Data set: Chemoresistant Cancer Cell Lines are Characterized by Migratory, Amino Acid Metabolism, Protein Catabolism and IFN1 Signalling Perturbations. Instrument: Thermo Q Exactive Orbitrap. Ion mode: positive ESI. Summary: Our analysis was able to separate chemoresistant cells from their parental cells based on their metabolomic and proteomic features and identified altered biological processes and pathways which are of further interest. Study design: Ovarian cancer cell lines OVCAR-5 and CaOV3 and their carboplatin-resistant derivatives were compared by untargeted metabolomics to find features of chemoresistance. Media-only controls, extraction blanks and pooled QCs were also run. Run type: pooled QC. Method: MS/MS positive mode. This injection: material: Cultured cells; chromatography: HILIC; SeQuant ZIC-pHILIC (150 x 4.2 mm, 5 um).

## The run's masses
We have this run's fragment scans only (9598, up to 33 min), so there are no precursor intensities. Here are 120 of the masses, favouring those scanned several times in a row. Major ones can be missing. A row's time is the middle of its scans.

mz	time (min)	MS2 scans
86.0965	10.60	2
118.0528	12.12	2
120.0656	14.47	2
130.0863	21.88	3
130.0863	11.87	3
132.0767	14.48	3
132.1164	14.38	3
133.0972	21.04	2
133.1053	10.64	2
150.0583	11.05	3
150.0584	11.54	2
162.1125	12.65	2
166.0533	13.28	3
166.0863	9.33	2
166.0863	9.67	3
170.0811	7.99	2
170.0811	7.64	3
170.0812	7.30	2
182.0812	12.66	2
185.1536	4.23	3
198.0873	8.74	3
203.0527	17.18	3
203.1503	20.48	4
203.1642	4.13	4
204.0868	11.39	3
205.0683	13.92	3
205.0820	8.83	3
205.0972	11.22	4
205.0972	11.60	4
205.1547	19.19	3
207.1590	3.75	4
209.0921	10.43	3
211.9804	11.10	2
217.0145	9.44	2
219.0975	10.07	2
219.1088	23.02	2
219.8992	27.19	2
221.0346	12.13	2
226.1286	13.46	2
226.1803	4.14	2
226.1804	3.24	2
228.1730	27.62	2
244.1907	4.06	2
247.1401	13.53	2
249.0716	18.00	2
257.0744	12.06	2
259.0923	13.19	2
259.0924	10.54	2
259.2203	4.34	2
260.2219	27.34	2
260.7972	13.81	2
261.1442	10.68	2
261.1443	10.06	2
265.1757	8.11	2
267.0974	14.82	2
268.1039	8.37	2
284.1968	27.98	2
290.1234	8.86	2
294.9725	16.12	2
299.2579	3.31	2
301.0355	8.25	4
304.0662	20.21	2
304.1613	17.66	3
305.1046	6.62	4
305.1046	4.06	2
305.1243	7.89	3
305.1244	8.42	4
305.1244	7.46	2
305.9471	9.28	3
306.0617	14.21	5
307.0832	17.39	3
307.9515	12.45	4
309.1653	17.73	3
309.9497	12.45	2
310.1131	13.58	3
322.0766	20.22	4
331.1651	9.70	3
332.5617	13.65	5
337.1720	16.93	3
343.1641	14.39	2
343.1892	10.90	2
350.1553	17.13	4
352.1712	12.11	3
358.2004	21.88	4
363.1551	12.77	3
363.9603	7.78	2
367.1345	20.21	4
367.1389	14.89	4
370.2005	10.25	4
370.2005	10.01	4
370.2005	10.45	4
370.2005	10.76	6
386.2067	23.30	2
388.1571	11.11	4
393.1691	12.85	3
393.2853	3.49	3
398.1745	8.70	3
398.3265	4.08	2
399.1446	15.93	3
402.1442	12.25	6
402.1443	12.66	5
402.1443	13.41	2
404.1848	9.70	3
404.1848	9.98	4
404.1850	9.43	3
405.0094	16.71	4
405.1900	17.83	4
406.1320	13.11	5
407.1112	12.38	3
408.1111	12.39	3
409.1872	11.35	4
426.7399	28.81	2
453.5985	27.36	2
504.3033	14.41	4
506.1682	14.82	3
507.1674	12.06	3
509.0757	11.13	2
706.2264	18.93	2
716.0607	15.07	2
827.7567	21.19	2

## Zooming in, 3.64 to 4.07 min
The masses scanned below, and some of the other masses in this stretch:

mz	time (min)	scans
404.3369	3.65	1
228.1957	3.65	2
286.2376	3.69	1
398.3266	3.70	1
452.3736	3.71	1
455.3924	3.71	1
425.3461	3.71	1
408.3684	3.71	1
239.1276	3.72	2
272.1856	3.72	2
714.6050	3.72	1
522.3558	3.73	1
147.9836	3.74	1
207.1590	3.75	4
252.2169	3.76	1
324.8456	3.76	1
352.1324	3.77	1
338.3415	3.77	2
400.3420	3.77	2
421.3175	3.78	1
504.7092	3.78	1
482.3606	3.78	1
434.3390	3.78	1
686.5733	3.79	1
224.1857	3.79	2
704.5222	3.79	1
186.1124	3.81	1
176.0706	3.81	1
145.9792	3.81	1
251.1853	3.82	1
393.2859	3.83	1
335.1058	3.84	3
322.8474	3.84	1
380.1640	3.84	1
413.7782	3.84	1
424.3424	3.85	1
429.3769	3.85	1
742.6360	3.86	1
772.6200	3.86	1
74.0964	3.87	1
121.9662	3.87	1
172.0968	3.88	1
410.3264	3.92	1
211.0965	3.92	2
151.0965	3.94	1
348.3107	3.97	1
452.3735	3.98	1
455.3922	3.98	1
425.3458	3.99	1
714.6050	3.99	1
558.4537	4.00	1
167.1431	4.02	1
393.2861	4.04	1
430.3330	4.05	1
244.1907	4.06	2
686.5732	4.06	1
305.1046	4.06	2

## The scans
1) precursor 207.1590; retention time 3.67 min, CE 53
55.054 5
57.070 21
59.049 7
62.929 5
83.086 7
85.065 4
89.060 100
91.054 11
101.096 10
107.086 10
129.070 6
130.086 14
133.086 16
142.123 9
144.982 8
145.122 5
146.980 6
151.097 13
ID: Composition C10H23O4+; not identified further. Likely class: Organooxygen compounds.
Fragment ions: 55.054: C4H7+; 57.070: C4H9+ (loss of C6H14O4); 59.049: C3H7O+ (loss of C7H16O3); 83.086: C6H11+; 85.065: C5H9O+; 89.060: C4H9O2+ (loss of C6H14O2); 91.054: C7H7+; 101.096: C6H13O+ (loss of C4H10O3); 107.086: C8H11+; 133.086: C6H13O3+ (loss of C4H10O); 145.122: C8H17O2+ (loss of C2H6O2); 151.097: C6H15O4+ (loss of C4H8)

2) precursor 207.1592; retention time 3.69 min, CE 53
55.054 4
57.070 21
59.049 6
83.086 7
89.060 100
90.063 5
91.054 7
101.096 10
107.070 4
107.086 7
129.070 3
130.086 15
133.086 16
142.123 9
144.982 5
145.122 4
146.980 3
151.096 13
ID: Tentatively Triethylene glycol monobutyl ether, CCCCOCCOCCOCCO (C10H22O4, [M+H]+). Likely class: Organooxygen compounds.
Chance of each structure for C10H22O4 [M+H]+: Triethylene glycol monobutyl ether, CCCCOCCOCCOCCO: 0.68; other: 0.32
Fragment ions: 55.054: C4H7+; 57.070: C4H9+ (loss of C6H14O4); 59.049: C3H7O+ (loss of C7H16O3); 83.086: C6H11+; 89.060: C4H9O2+ (loss of C6H14O2); 91.054: C7H7+; 101.096: C6H13O+ (loss of C4H10O3); 107.070: C4H11O3+ (loss of C6H12O); 107.086: C8H11+; 133.086: C6H13O3+ (loss of C4H10O); 145.122: C8H17O2+ (loss of C2H6O2); 151.096: C6H15O4+ (loss of C4H8)

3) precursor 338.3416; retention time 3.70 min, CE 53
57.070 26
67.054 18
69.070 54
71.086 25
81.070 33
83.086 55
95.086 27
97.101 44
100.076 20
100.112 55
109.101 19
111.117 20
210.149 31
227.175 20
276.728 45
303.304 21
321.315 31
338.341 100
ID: Probably FA 22:1 amide, C22H43NO, as [M+H]+.
Fragment ions: 57.070: C4H9+; 67.054: C5H7+; 69.070: C5H9+; 71.086: C5H11+; 81.070: C6H9+; 83.086: C6H11+; 95.086: C7H11+; 97.101: C7H13+; 100.076: C5H10NO+; 100.112: C6H14N+; 109.101: C8H13+; 111.117: C8H15+; 303.304: C22H39+ (loss of H2O + NH3); 321.315: C22H41O+ (loss of NH3); 338.341: C22H44NO+ (precursor)

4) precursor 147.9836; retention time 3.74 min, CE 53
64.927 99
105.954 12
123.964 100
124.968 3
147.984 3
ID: Likely inorganic or metal-containing ion.

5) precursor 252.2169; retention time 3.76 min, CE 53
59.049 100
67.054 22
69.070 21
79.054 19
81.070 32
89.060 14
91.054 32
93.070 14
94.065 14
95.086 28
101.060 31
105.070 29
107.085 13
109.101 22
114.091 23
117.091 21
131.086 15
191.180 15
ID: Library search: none. No confident formula.

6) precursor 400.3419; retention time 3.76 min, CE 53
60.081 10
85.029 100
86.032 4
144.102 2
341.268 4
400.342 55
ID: Composition C23H46NO4+; not identified further. Likely class: Fatty Acyls.
Fragment ions: 60.081: C3H10N+; 85.029: C4H5O2+; 341.268: C20H37O4+ (loss of C3H9N); 400.342: C23H46NO4+ (precursor)

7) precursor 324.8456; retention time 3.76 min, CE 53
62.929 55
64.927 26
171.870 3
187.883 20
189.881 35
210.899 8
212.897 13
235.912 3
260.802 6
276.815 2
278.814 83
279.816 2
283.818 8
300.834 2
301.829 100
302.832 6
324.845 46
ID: Likely inorganic or metal-containing ion.

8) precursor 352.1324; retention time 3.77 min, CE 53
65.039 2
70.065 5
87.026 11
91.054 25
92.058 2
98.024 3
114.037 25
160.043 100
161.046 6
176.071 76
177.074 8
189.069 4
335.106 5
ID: Putatively Penicillin G (C16H18N2O4S, [M+NH4]+): CC1(C)SC2C(NC(=O)Cc3ccccc3)C(=O)N2C1C(=O)O.
Fragment ions: 91.054: C7H7+ benzyl/tropylium; 98.024: C4H4NO2+; 114.037: C5H8NS+; 160.043: C6H10NO2S+ (loss of C10H12N2O2); 176.071: C10H10NO2+ (loss of C6H12N2O2S)

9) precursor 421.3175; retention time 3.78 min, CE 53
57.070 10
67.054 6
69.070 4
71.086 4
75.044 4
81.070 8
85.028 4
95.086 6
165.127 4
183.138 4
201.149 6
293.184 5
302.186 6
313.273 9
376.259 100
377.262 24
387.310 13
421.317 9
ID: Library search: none. Tentative formulas, best first: C23H41N4O3+ 0.57. Top candidate: [M+H]+ of C23H40N4O3. Assuming C23H41N4O3+: assigned product ions: 376.259 C21H34N3O3+, 313.273 C19H37O3+, 201.149 C11H21O3+, 95.086 C7H11+, 85.028 C4H5O2+, 81.070 C6H9+, 71.086 C5H11+, 67.054 C5H7+, 57.070 C4H9+. Precursor loses C2H7N to 376.259.

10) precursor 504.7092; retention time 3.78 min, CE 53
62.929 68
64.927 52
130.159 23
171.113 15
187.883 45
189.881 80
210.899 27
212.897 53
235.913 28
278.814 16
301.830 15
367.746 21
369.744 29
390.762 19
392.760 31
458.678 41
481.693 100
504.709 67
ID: Likely inorganic or metal-containing ion.

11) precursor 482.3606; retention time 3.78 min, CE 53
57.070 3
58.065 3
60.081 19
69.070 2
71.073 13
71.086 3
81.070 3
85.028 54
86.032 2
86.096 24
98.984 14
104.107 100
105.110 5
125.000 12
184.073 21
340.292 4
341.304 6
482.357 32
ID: Composition C24H53NO6P+; not identified further. Likely class: Glycerophospholipids.
Fragment ions: 60.081: C3H10N+; 85.028: C4H5O2+; 86.096: C5H12N+; 98.984: H4O4P+; 104.107: C5H14NO+; 125.000: C2H6O4P+; 184.073: C5H15NO4P+; 482.357: C24H53NO6P+ (precursor)

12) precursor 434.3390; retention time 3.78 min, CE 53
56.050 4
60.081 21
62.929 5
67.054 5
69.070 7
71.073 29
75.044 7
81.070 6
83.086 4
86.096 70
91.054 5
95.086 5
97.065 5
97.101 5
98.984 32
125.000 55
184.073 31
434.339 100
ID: Likely formula C23H48NO4P ([M+H]+, ion C23H49NO4P+).
Fragment ions: 56.050: C3H6N+; 60.081: C3H10N+; 67.054: C5H7+; 69.070: C5H9+; 81.070: C6H9+; 83.086: C6H11+; 86.096: C5H12N+; 91.054: C7H7+; 95.086: C7H11+; 97.065: C6H9O+; 97.101: C7H13+; 98.984: H4O4P+; 125.000: C2H6O4P+; 184.073: C5H15NO4P+; 434.339: C23H49NO4P+ (precursor)

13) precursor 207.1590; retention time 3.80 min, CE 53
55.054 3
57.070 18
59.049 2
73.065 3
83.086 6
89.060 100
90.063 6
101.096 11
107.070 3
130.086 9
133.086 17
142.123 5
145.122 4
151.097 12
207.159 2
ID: Tentatively Triethylene glycol monobutyl ether, CCCCOCCOCCOCCO (C10H22O4, [M+H]+). Likely class: Organooxygen compounds.
Chance of each structure for C10H22O4 [M+H]+: Triethylene glycol monobutyl ether, CCCCOCCOCCOCCO: 0.53; other: 0.47
Fragment ions: 57.070: C4H9+ (loss of C6H14O4); 83.086: C6H11+; 89.060: C4H9O2+ (loss of C6H14O2); 101.096: C6H13O+ (loss of C4H10O3); 133.086: C6H13O3+ (loss of C4H10O); 145.122: C8H17O2+ (loss of C2H6O2); 151.097: C6H15O4+ (loss of C4H8); 207.159: C10H23O4+ (precursor)

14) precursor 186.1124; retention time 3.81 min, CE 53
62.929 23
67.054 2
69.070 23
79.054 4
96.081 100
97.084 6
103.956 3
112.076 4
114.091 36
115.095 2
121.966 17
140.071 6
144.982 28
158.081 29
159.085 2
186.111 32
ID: Likely formula C9H15NO3 ([M+H]+, ion C9H16NO3+).
Fragment ions: 69.070: C5H9+ (loss of C4H7NO3); 96.081: C6H10N+ (loss of C3H6O3); 114.091: C6H12NO+ (loss of C3H4O2); 140.071: C7H10NO2+ (loss of C2H6O); 158.081: C7H12NO3+ (loss of C2H4); 186.111: C9H16NO3+ (precursor)

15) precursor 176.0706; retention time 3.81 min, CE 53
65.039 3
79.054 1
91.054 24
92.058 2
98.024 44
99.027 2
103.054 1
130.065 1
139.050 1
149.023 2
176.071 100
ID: Composition C10H10NO2+; not identified further. May be an in-source fragment.
Fragment ions: 65.039: C5H5+ (loss of C5H5NO2); 91.054: C7H7+ (loss of C3H3NO2); 98.024: C4H4NO2+ (loss of C6H6); 176.071: C10H10NO2+ (precursor)

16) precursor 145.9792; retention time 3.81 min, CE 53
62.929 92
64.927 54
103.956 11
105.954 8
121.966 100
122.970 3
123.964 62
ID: Likely inorganic or metal-containing ion. The spectrum may be mixed.

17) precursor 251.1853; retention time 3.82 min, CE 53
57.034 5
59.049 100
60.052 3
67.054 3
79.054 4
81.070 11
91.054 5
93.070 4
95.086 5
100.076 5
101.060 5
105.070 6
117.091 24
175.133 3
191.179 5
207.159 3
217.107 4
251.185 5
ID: Likely formula C12H26O5 ([M+H]+, ion C12H27O5+). Likely class: Organooxygen compounds.
Chance of each structure for C12H26O5 [M+H]+: Tetrapropylene glycol, CC(O)COC(C)COC(C)COC(C)CO: 0.48; CC(O)COCC(C)OC(C)COCC(C)O: 0.05; 1-[2-[2-(2-hydroxypropoxy)propoxy]propoxy]propan-2-ol, CC(O)COCC(C)OCC(C)OCC(C)O: 0.04; CC(O)COC(C)COCC(C)OCC(C)O: 0.04; other: 0.39
Fragment ions: 57.034: C3H5O+; 59.049: C3H7O+ (loss of C9H20O4); 79.054: C6H7+; 81.070: C6H9+; 91.054: C7H7+; 95.086: C7H11+; 101.060: C5H9O2+; 105.070: C8H9+; 117.091: C6H13O2+ (loss of C6H14O3); 251.185: C12H27O5+ (precursor)

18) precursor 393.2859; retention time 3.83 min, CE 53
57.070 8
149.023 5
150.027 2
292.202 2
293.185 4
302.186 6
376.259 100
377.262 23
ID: Tentatively CC(C)(C)C(=O)Nc1cc(NC(=O)C(C)(C)C)cc(NC(=O)C(C)(C)C)c1 (C21H33N3O3, [M+NH4]+).
Chance of each structure for C21H33N3O3 [M+NH4]+: CC(C)(C)C(=O)Nc1cc(NC(=O)C(C)(C)C)cc(NC(=O)C(C)(C)C)c1: 0.65; N-[3,5-bis(2-methylbutanoylamino)phenyl]-2-methylbutanamide, CCC(C)C(=O)Nc1cc(NC(=O)C(C)CC)cc(NC(=O)C(C)CC)c1: 0.05; other: 0.30
Fragment ions: 57.070: C4H9+; 149.023: C8H5O3+; 376.259: C21H34N3O3+ (loss of NH3)

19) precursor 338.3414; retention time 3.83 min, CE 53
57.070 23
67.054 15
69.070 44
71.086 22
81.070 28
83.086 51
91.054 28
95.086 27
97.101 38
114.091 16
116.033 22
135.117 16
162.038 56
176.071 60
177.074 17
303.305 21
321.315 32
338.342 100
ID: Composition C22H44NO+; not identified further.
Fragment ions: 57.070: C4H9+; 67.054: C5H7+; 69.070: C5H9+; 71.086: C5H11+; 81.070: C6H9+; 83.086: C6H11+; 91.054: C7H7+; 95.086: C7H11+; 97.101: C7H13+; 114.091: C6H12NO+; 135.117: C10H15+; 303.305: C22H39+ (loss of H2O + NH3); 321.315: C22H41O+ (loss of NH3); 338.342: C22H44NO+ (precursor)

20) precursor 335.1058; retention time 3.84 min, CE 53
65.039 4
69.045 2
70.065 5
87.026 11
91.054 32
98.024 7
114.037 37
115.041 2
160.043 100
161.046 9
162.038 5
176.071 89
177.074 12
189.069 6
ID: [M+H]+, C16H18N2O4S, CC1(C)SC2C(NC(=O)Cc3ccccc3)C(=O)N2C1C(=O)O, Penicillin G [level 2]. Compound class: Organic acids and derivatives > Carboxylic acids and derivatives.
Fragment ions: 69.045: C3H5N2+; 70.065: C4H8N+; 87.026: C4H7S+; 91.054: C7H7+ benzyl/tropylium; 98.024: C4H4NO2+; 114.037: C5H8NS+; 160.043: C6H10NO2S+ (loss of C10H9NO2); 176.071: C10H10NO2+ (loss of C6H9NO2S)

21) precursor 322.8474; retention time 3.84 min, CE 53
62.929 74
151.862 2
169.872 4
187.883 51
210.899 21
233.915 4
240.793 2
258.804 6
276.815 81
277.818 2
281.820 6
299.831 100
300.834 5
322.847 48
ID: Likely inorganic or metal-containing ion.

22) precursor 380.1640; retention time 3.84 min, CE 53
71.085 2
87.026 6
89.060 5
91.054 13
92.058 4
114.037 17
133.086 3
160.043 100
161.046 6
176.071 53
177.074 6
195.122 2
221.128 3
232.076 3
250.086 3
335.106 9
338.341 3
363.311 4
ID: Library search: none. Tentative formulas, best first: C18H26N3O4S+ 0.89. Top candidate: [M+H]+ of C18H25N3O4S. Assuming C18H26N3O4S+: fragments: 335.106 C16H19N2O4S+, 176.071 C10H10NO2+, 160.043 C6H10NO2S+, 114.037 C5H8NS+, 91.054 C7H7+, 87.026 C4H7S+.

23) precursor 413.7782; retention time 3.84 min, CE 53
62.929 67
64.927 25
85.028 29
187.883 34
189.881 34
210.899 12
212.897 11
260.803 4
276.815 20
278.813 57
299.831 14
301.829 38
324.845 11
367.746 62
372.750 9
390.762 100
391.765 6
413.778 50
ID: Likely inorganic or metal-containing ion.

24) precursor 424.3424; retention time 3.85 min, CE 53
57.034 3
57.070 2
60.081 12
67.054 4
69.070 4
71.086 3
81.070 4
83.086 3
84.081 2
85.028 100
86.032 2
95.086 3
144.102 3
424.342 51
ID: Composition C25H46NO4+; not identified further. Likely class: Fatty Acyls.
Fragment ions: 60.081: C3H10N+; 67.054: C5H7+; 69.070: C5H9+; 81.070: C6H9+; 85.028: C4H5O2+; 424.342: C25H46NO4+ (precursor)

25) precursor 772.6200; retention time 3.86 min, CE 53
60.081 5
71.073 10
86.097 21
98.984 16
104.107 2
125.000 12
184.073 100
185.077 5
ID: Lipid: PC O-36:2 (C44H86NO7P, [M+H]+).
Fragment ions: 60.081: C3H10N+; 86.097: C5H12N+; 98.984: H4O4P+; 125.000: C2H6O4P+; 184.073: C5H15NO4P+

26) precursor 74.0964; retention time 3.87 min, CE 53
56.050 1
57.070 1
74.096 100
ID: Composition C4H12N+; not identified further.

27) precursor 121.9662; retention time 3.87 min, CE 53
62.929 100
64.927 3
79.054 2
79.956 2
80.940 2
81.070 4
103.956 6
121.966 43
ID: Likely inorganic or metal-containing ion.

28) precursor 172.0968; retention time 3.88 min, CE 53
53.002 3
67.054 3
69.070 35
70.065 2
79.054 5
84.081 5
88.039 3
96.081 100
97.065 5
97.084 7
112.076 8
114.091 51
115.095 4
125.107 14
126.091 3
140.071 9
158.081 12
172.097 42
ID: Composition C8H14NO3+; not identified further.
Fragment ions: 69.070: C5H9+ (loss of C3H5NO3); 79.054: C6H7+ (loss of C2H7NO3); 84.081: C5H10N+ (loss of C3H4O3); 96.081: C6H10N+ (loss of C2H4O3); 97.065: C6H9O+ (loss of C2H5NO2); 112.076: C6H10NO+ (loss of C2H4O2); 114.091: C6H12NO+ (loss of C2H2O2); 140.071: C7H10NO2+ (loss of CH4O); 158.081: C7H12NO3+ (loss of CH2); 172.097: C8H14NO3+ (precursor)

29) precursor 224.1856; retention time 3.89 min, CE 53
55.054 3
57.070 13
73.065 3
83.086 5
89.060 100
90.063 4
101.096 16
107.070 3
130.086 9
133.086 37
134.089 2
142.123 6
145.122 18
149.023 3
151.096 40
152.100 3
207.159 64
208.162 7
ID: This mass peaks at the same time as that of scan 2, and together they fit one molecule, C10H22O4, as [M+H]+ there and [M+NH4]+ here. C10H22O4, seen as [M+NH4]+; assigned to Triethylene glycol monobutyl ether, CCCCOCCOCCOCCO.
Chance of each structure for C10H22O4 [M+NH4]+: Triethylene glycol monobutyl ether, CCCCOCCOCCOCCO: 0.98; other: 0.02
Fragment ions: 57.070: C4H9+ (*CCCC); 83.086: C6H11+; 89.060: C4H9O2+ (*CCOCCO); 101.096: C6H13O+ (*CCOCCCC); 145.122: C8H17O2+ (*CCOCCOCCCC); 151.096: C6H15O4+ (*OCCOCCOCCO); 207.159: C10H23O4+ (loss of NH3)

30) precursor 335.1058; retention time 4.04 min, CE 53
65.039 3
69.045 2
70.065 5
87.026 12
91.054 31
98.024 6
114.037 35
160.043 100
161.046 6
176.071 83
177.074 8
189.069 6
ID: [M+H]+, C16H18N2O4S, c1ccccc1CC(=O)NC1C(=O)N2C1SC(C)(C)C2C(=O)O, Penicillin G [level 2]. Class: Organic acids and derivatives > Carboxylic acids and derivatives.
Fragment ions: 69.045: C3H5N2+; 70.065: C4H8N+; 87.026: C4H7S+; 91.054: C7H7+ benzyl/tropylium; 98.024: C4H4NO2+; 114.037: C5H8NS+; 160.043: C6H10NO2S+ (loss of C10H9NO2); 176.071: C10H10NO2+ (loss of C6H9NO2S)

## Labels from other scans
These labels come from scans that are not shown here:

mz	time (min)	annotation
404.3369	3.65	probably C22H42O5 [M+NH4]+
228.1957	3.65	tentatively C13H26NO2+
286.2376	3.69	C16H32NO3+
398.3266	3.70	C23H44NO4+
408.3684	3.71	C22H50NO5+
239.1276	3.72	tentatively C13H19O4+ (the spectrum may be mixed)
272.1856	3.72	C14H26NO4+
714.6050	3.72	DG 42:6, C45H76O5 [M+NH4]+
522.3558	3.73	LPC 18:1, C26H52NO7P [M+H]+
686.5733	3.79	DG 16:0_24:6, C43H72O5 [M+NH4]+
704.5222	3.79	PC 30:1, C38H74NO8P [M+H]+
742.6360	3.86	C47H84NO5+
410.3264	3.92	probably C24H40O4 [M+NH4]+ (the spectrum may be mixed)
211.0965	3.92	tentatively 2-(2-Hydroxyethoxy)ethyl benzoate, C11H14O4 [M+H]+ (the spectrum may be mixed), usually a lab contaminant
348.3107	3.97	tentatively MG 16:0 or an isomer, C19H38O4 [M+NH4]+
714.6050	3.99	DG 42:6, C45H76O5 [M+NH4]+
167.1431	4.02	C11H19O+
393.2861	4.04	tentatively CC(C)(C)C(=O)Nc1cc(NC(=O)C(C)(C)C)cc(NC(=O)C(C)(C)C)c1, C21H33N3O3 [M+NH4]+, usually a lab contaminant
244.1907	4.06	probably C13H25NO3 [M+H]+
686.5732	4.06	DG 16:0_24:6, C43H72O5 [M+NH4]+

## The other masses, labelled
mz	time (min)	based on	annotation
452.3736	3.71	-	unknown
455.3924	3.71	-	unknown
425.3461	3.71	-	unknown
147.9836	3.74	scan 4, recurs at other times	probably an inorganic or metal-containing ion (perhaps background, or a peak's tail)
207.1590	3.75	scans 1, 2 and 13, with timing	probably [M+H]+ of the molecule that gives 224.1857 (Triethylene glycol monobutyl ether), usually a lab contaminant
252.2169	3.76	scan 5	unknown
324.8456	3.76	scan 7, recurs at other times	probably an inorganic or metal-containing ion (perhaps background, or a peak's tail)
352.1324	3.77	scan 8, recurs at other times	putatively Penicillin G, C16H18N2O4S [M+NH4]+ (perhaps background, or a peak's tail)
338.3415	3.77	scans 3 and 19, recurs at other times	likely FA 22:1 amide, C22H43NO [M+H]+, usually a lab contaminant (perhaps background, or a peak's tail)
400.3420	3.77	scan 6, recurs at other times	C23H46NO4+ (perhaps background, or a peak's tail)
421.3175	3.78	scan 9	unknown
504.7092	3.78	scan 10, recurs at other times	probably an inorganic or metal-containing ion (perhaps background, or a peak's tail)
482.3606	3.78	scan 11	C24H53NO6P+
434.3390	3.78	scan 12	probably C23H48NO4P [M+H]+
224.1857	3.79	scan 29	Triethylene glycol monobutyl ether, C10H22O4 [M+NH4]+, usually a lab contaminant
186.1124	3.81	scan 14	probably C9H15NO3 [M+H]+
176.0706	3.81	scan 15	C10H10NO2+
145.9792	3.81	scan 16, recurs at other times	probably an inorganic or metal-containing ion (perhaps background, or a peak's tail)
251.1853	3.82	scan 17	probably C12H26O5 [M+H]+
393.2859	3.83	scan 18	tentatively CC(C)(C)C(=O)Nc1cc(NC(=O)C(C)(C)C)cc(NC(=O)C(C)(C)C)c1, C21H33N3O3 [M+NH4]+, usually a lab contaminant
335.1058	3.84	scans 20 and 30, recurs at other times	putatively Penicillin G, C16H18N2O4S [M+H]+ (perhaps background, or a peak's tail)
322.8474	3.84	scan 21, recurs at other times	probably an inorganic or metal-containing ion (perhaps background, or a peak's tail)
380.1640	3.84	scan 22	unknown
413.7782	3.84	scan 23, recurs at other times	probably an inorganic or metal-containing ion (perhaps background, or a peak's tail)
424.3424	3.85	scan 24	C25H46NO4+
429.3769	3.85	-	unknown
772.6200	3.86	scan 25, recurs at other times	PC O-36:2, C44H86NO7P [M+H]+ (perhaps background, or a peak's tail)
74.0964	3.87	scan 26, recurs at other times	probably C4H12N+ (perhaps background, or a peak's tail)
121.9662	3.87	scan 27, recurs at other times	probably an inorganic or metal-containing ion (perhaps background, or a peak's tail)
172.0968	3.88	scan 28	C8H14NO3+
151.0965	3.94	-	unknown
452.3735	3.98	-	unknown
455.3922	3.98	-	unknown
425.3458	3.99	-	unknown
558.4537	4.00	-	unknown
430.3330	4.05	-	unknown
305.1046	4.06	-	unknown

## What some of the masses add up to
- At 3.79 min, 2 masses probably come from one molecule, Triethylene glycol monobutyl ether (C10H22O4), usually a lab contaminant: 224.1857 [M+NH4]+ and 207.1590 [M+H]+.